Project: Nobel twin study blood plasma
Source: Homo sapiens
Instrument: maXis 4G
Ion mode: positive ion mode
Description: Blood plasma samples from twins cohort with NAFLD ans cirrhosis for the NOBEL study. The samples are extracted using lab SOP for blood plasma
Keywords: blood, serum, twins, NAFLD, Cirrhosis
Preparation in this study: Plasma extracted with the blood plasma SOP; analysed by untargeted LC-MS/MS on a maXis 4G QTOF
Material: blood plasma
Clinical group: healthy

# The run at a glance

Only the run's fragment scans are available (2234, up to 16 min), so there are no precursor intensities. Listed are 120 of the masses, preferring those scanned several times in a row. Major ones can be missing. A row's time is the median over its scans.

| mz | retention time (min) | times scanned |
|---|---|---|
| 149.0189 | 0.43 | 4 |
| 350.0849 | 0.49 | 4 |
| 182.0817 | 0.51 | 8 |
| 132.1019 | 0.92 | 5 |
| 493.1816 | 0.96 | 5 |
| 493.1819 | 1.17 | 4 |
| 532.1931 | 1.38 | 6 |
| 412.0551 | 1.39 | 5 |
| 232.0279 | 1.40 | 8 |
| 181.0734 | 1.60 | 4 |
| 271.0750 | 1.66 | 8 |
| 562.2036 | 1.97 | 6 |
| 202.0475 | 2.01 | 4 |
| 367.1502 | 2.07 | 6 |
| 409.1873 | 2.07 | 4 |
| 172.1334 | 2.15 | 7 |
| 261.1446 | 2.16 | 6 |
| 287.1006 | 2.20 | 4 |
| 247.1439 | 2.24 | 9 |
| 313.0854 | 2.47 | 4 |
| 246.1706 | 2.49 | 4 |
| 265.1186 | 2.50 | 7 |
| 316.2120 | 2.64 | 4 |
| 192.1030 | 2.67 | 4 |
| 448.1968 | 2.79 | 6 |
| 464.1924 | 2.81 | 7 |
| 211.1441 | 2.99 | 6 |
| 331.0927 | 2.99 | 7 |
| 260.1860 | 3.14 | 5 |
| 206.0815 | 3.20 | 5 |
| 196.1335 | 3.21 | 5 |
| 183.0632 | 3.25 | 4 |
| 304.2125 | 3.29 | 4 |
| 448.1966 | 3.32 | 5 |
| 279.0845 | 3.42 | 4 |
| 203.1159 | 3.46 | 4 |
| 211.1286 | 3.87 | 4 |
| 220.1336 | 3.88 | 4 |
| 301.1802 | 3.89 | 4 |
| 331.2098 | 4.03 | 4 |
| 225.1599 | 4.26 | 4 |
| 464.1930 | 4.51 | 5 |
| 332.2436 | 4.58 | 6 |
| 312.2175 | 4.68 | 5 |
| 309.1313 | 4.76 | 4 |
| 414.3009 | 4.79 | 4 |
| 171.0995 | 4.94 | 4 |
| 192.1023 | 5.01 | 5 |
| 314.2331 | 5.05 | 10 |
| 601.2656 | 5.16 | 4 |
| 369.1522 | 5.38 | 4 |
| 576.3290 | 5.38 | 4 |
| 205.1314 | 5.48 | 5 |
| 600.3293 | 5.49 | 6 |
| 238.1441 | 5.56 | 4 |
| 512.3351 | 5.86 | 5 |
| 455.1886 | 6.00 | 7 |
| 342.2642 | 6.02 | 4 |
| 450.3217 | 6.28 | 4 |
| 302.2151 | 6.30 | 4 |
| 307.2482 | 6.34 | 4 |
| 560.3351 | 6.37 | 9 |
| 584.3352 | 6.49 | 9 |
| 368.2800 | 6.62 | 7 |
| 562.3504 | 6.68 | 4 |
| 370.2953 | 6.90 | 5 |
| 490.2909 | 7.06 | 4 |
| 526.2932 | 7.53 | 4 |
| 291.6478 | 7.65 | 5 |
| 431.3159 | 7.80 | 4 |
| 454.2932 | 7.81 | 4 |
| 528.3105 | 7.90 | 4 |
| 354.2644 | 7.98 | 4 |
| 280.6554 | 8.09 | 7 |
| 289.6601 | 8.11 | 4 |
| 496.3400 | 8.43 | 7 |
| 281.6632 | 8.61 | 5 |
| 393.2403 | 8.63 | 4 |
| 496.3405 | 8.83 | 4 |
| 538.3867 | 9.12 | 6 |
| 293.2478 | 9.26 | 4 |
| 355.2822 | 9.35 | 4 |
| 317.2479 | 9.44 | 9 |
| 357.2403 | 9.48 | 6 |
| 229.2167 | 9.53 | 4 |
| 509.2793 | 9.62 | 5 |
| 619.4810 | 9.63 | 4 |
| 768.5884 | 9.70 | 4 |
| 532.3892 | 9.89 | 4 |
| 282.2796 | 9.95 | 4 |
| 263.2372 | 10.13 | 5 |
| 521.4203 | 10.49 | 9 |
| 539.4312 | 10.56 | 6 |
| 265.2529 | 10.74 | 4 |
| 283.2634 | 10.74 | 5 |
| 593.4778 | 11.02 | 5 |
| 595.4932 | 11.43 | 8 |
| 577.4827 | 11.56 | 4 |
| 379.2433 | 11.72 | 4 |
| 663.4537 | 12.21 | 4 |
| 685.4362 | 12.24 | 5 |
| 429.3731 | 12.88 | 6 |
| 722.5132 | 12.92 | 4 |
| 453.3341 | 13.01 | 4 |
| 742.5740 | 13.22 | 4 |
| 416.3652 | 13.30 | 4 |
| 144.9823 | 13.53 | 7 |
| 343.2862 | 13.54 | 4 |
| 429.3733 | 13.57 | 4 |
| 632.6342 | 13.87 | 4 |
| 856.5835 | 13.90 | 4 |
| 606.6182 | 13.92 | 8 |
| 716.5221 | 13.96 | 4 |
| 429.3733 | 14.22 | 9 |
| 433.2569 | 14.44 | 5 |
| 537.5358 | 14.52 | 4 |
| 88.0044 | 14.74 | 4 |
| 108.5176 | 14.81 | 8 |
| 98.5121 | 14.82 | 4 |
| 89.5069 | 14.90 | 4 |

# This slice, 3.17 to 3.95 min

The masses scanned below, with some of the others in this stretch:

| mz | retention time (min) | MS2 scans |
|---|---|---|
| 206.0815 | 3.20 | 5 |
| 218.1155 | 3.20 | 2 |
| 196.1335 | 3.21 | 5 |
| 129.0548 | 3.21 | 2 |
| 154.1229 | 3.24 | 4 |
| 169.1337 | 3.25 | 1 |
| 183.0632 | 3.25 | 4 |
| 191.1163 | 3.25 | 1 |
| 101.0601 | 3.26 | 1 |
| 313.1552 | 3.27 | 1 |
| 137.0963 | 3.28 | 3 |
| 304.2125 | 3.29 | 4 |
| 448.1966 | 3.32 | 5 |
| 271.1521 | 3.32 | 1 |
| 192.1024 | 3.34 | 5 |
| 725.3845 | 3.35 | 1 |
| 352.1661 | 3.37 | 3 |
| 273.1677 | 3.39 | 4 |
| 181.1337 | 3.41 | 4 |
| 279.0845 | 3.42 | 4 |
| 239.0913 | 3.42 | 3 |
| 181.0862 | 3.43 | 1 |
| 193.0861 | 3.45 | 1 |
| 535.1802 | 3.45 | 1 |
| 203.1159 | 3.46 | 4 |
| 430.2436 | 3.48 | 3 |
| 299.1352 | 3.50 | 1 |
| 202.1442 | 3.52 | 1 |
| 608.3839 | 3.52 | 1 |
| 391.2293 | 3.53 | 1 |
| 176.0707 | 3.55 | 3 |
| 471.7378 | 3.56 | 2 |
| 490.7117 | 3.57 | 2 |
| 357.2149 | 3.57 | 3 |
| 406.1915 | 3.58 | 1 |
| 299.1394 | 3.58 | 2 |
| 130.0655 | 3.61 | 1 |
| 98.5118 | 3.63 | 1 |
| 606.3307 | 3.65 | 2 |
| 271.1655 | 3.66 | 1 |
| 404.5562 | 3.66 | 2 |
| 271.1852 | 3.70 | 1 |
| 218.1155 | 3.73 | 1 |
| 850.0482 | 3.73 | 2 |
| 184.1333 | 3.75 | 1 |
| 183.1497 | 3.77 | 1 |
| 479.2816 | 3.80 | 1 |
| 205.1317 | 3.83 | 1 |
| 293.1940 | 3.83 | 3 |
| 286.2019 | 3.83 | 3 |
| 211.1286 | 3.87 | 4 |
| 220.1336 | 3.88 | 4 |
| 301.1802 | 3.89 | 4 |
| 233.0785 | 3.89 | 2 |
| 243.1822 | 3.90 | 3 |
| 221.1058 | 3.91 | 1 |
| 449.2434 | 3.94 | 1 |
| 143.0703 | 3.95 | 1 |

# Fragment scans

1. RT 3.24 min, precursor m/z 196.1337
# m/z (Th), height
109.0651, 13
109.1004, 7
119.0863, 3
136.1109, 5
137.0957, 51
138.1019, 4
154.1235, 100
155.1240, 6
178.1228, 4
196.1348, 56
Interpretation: Ion formula C11H18NO2+; adduct and structure open.
Annotated peaks:
  109.0651 = C7H9O+ loss of C4H9NO
  109.1004 = C8H13+ loss of C3H5NO2
  137.0957 = C9H13O+ loss of C2H5NO
  154.1235 = C9H16NO+ loss of C2H2O
  196.1348 = C11H18NO2+ precursor

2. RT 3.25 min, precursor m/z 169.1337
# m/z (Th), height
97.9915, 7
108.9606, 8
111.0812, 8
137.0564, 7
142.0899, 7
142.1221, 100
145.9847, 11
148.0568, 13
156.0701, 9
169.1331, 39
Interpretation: Tentative composition C9H17N2O+.
Annotated peaks:
  111.0812 = C7H11O+ loss of C2H6N2
  142.1221 = C8H16NO+ loss of HCN
  169.1331 = C9H17N2O+ precursor

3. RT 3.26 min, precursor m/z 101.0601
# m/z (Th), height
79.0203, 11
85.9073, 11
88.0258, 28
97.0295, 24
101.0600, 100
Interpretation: Tentative composition C5H9O2+. A better scan would help confirm this.

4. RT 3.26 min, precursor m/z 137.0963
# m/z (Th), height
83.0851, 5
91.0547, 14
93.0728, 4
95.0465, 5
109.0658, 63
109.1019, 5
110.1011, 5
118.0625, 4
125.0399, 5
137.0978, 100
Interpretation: Neutral losses: C2H4 to 109.0658, C2H6O to 91.0547. Low-mass fragments fit 91.0547 C7H7+. Commonly read as 91.0547 (benzyl or tropylium), though other structures fit. No formula scored well. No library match.

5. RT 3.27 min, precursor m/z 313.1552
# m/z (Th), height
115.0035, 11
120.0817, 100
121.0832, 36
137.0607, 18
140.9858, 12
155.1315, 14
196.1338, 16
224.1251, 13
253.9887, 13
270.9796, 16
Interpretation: Tentatively Phe-Phe, NC(Cc1ccccc1)C(=O)NC(Cc1ccccc1)C(=O)O or a related isomer (C18H20N2O3, [M+H]+).

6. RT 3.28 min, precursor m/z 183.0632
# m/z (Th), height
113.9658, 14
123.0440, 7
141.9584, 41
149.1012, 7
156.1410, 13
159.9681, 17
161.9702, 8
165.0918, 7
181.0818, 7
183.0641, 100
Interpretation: Likely inorganic or metal-containing ion. A better scan would help confirm this.

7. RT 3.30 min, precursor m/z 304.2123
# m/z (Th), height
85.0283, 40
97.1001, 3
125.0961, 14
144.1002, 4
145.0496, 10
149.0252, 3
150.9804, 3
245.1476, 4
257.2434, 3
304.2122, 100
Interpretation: Ion formula C15H30NO5+; adduct and structure open.
Annotated peaks:
  85.0283 = C4H5O2+
  125.0961 = C8H13O+
  145.0496 = C6H9O4+
  304.2122 = C15H30NO5+ precursor

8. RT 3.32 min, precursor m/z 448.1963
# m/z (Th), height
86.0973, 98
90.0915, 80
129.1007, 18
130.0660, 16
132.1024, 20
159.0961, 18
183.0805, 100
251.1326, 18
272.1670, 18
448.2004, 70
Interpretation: Low-mass fragments fit 132.1024 C6H14NO2+, 90.0915 C4H12NO+. No formula scored well. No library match.

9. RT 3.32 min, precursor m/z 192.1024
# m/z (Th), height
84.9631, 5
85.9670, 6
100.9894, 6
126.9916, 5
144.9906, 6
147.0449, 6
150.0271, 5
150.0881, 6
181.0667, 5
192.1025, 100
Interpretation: Tentative composition C11H14NO2+. A better scan would help confirm this.

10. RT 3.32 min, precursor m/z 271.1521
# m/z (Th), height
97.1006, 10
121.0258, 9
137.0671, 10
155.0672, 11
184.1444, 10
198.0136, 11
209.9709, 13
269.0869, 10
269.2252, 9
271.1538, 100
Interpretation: No formula scored well. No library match.

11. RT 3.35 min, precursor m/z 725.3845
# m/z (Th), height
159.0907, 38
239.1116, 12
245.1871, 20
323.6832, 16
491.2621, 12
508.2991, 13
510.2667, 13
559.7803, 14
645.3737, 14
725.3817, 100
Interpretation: No formula scored well. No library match.

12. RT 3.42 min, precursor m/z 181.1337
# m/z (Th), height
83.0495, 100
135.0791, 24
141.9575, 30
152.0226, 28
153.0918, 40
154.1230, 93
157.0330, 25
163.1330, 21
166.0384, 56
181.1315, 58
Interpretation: Neutral losses: HCN to 154.1230. Low-mass fragments fit 154.1230 C9H16NO+, 83.0495 C5H7O+. No formula scored well. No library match.

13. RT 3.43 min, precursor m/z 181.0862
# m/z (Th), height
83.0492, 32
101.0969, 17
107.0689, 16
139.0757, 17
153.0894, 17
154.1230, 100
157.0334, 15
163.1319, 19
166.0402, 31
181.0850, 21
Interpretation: Tentative composition C10H13O3+. Some main peaks are unassigned, so the spectrum may be mixed.

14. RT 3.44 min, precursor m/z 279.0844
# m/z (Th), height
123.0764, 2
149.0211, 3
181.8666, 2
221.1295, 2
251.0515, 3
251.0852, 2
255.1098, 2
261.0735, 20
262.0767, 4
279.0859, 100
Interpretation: Neutral losses: H2O to 261.0735. No formula scored well. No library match.

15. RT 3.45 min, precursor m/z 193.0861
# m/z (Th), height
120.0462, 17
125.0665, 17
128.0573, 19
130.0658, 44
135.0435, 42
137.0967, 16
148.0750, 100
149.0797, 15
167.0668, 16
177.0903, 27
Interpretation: Tentative composition C11H13O3+. Possibly formed in the source.

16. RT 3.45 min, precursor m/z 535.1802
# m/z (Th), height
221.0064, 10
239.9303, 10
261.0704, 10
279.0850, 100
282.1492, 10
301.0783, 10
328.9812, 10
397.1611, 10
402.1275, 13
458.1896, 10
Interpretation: Tentative composition C24H32NaO12+. A better scan would help confirm this.
Annotated peaks:
  221.0064 = C8H6NaO6+
  279.0850 = C12H16NaO6+

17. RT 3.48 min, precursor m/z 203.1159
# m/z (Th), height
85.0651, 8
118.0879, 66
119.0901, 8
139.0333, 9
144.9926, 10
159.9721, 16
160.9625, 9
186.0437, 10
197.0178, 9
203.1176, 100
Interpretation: Low-mass fragments fit 85.0651 C5H9O+. No formula scored well. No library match.

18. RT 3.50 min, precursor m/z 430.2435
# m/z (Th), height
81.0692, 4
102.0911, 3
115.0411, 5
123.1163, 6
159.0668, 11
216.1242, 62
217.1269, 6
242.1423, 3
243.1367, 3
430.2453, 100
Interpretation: Ion formula C21H36NO8+; adduct and structure open.

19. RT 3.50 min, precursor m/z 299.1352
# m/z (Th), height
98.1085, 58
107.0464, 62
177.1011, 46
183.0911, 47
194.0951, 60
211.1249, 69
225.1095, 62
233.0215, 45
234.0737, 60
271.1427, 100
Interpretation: No formula scored well. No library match.

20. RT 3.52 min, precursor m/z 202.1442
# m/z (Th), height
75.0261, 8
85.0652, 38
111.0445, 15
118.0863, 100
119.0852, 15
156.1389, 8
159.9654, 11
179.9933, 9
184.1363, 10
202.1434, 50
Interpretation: C10H20NO3+; most likely C10H19NO3 as [M+H]+. No structure assigned. Class: Carboxylic acids and derivatives.
Annotated peaks:
  85.0652 = C5H9O+
  111.0445 = C6H7O2+
  118.0863 = C5H12NO2+ loss of C5H8O
  119.0852 = C9H11+
  156.1389 = C9H18NO+ loss of CH2O2
  202.1434 = C10H20NO3+ precursor

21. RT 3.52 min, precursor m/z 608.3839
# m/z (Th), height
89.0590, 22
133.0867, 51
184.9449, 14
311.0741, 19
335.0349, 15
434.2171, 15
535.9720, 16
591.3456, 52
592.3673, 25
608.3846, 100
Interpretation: Tentative composition C26H58NO14+. A better scan would help confirm this.

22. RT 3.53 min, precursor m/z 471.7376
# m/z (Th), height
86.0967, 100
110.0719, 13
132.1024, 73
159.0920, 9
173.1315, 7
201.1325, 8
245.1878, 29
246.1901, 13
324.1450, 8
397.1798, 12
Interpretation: Low-mass fragments fit 159.0920 C10H11N2+, 132.1024 C6H14NO2+, 86.0967 C5H12N+. Commonly read as 86.0967 (leucine or isoleucine immonium), though other structures fit. No formula scored well. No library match.

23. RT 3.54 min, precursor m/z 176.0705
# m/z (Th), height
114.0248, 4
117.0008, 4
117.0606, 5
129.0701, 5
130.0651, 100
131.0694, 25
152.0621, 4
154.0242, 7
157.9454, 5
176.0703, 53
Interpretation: Likely Indole-3-acetic acid, O=C(O)Cc1c[nH]c2ccccc12 (C10H9NO2, [M+H]+). A better scan would help confirm this.
Chance of each structure for C10H9NO2 [M+H]+:
  Indole-3-acetic acid, O=C(O)Cc1c[nH]c2ccccc12 (0.71)
  other (0.29)
Annotated peaks:
  130.0651 = C9H8N+ indolylmethyl (quinolinium)
  176.0703 = C10H10NO2+ precursor

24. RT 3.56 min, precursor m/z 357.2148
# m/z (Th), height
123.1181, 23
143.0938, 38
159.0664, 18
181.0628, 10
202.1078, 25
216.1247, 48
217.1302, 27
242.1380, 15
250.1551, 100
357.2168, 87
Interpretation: No formula scored well. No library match.

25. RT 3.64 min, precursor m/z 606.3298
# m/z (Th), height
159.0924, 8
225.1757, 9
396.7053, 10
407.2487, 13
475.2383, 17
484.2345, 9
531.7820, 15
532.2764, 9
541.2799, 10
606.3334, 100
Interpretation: No formula scored well. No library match.

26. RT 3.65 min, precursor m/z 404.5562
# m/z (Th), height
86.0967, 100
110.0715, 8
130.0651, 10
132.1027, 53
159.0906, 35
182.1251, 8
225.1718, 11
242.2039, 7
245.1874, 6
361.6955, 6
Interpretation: Low-mass fragments fit 130.0651 C9H8N+, 110.0715 C5H8N3+, 86.0967 C5H12N+. Commonly read as 86.0967 (leucine or isoleucine immonium), though other structures fit. No formula scored well. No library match.

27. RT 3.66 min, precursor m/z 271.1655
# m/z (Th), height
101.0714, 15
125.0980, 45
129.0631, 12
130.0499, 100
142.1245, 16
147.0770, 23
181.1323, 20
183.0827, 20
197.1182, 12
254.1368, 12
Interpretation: C13H23N2O4+; most likely C13H22N2O4 as [M+H]+. No structure assigned.

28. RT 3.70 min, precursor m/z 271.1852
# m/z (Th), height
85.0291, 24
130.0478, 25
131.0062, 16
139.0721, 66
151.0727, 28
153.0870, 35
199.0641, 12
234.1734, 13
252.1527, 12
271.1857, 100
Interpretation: No formula scored well. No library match.

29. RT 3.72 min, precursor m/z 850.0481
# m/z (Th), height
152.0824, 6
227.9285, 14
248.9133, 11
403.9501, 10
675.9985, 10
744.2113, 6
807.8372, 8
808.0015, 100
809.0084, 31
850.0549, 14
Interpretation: Neutral losses: C3H6 to 808.0015. Low-mass fragments fit 152.0824 C7H10N3O+. No formula scored well. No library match.

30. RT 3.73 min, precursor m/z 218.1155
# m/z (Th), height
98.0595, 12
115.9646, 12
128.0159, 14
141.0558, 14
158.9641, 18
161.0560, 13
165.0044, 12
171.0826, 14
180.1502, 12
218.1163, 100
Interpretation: Tentative composition C11H17NNaO2+. Another ion of the same compound would help confirm this.

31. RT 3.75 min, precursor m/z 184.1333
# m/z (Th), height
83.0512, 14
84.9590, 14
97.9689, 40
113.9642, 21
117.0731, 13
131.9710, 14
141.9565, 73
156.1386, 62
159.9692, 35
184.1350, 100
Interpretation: Neutral losses: CO to 156.1386. Low-mass fragments fit 156.1386 C9H18NO+. No formula scored well. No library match.

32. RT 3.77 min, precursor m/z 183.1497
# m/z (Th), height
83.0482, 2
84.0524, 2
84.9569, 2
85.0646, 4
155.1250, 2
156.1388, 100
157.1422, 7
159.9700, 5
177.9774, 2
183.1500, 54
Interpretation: C10H19N2O+; most likely C10H18N2O as [M+H]+. No structure assigned. A better scan would help confirm this.
Annotated peaks:
  156.1388 = C9H18NO+ loss of HCN
  183.1500 = C10H19N2O+ precursor

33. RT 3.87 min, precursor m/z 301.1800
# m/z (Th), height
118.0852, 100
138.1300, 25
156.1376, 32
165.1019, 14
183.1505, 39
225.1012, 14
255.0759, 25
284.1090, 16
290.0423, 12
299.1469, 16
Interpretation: Low-mass fragments fit 165.1019 C9H13N2O+. No formula scored well. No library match.

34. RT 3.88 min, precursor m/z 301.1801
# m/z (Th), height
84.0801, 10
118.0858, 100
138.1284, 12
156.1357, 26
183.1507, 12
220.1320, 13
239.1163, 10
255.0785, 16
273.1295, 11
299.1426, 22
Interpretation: No formula scored well. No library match.

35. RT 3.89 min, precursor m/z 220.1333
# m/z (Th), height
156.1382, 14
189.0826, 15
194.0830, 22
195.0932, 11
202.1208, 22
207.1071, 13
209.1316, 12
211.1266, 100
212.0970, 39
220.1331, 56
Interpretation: Tentative composition C13H18NO2+. Some main peaks are unassigned, so the spectrum may be mixed.

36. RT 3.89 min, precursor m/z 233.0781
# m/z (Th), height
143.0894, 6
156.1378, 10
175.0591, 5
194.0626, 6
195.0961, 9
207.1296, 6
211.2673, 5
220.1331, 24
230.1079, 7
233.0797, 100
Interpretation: Tentative composition C11H14NaO4+. Another ion of the same compound would help confirm this.

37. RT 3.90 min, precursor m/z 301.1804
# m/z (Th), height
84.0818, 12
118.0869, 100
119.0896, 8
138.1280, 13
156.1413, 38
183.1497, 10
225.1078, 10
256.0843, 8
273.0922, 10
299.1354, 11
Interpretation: Low-mass fragments fit 138.1280 C9H16N+. No formula scored well. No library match.

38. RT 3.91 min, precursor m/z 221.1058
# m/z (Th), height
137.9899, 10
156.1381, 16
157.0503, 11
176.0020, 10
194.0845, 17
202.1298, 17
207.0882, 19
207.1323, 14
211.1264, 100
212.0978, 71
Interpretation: Low-mass fragments fit 156.1381 C9H18NO+. No formula scored well. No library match.

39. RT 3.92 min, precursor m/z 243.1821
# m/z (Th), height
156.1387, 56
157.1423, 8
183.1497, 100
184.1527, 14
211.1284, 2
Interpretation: Low-mass fragments fit 156.1387 C9H18NO+. Candidate ion formulas, none certain: C11H23N4O2+, score 0.10. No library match.

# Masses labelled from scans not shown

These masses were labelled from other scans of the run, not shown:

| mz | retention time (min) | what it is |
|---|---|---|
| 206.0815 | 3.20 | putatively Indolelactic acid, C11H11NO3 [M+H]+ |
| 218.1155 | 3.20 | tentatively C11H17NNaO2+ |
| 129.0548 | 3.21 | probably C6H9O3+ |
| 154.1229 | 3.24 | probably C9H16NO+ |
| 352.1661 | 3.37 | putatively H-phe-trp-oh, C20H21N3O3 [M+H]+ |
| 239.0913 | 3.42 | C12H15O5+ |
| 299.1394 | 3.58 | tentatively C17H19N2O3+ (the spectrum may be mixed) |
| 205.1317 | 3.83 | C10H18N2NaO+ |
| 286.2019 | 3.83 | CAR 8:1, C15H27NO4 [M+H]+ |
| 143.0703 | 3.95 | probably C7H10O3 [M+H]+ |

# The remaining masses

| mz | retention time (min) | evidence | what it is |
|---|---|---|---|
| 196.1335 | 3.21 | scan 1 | C11H18NO2+ |
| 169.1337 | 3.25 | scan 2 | tentatively C9H17N2O+ |
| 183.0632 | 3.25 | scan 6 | probably an inorganic or metal-containing ion |
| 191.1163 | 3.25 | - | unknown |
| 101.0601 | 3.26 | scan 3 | tentatively C5H9O2+ |
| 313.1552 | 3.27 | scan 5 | tentatively Phe-Phe or an isomer, C18H20N2O3 [M+H]+ |
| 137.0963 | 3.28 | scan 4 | unknown |
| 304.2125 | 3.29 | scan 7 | C15H30NO5+ |
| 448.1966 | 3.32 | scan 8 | unknown |
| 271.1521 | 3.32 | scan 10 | unknown |
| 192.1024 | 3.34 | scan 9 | tentatively C11H14NO2+ |
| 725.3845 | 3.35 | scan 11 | unknown |
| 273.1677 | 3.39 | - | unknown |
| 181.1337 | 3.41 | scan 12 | unknown |
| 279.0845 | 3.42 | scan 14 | unknown |
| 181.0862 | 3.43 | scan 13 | tentatively C10H13O3+ (the spectrum may be mixed) |
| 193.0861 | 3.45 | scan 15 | tentatively C11H13O3+ |
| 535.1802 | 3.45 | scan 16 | tentatively C24H32NaO12+ |
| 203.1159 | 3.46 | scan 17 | unknown |
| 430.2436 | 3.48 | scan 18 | probably C21H36NO8+ |
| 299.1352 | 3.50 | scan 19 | unknown |
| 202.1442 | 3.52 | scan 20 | probably C10H19NO3 [M+H]+ |
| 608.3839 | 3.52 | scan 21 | tentatively C26H58NO14+ |
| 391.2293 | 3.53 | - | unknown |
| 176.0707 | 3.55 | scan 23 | likely Indole-3-acetic acid, C10H9NO2 [M+H]+ |
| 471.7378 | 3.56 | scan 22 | unknown |
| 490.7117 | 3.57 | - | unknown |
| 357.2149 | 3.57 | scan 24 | unknown |
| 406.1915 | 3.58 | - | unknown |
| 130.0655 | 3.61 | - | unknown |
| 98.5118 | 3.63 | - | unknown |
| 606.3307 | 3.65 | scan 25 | unknown |
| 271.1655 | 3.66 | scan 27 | probably C13H22N2O4 [M+H]+ |
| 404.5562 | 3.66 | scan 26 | unknown |
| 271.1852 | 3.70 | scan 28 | unknown |
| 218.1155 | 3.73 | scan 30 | tentatively C11H17NNaO2+ |
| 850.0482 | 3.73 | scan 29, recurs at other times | unknown (perhaps background, or a peak's tail) |
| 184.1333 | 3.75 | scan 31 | unknown |
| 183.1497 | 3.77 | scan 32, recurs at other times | probably C10H18N2O [M+H]+ (perhaps background, or a peak's tail) |
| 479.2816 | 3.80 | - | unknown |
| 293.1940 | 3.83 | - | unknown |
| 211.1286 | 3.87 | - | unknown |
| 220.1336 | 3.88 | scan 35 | tentatively C13H18NO2+ (the spectrum may be mixed) |
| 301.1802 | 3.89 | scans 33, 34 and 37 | unknown |
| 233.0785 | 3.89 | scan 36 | tentatively C11H14NaO4+ |
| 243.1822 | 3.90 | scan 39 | unknown |
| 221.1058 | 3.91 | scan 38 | unknown |
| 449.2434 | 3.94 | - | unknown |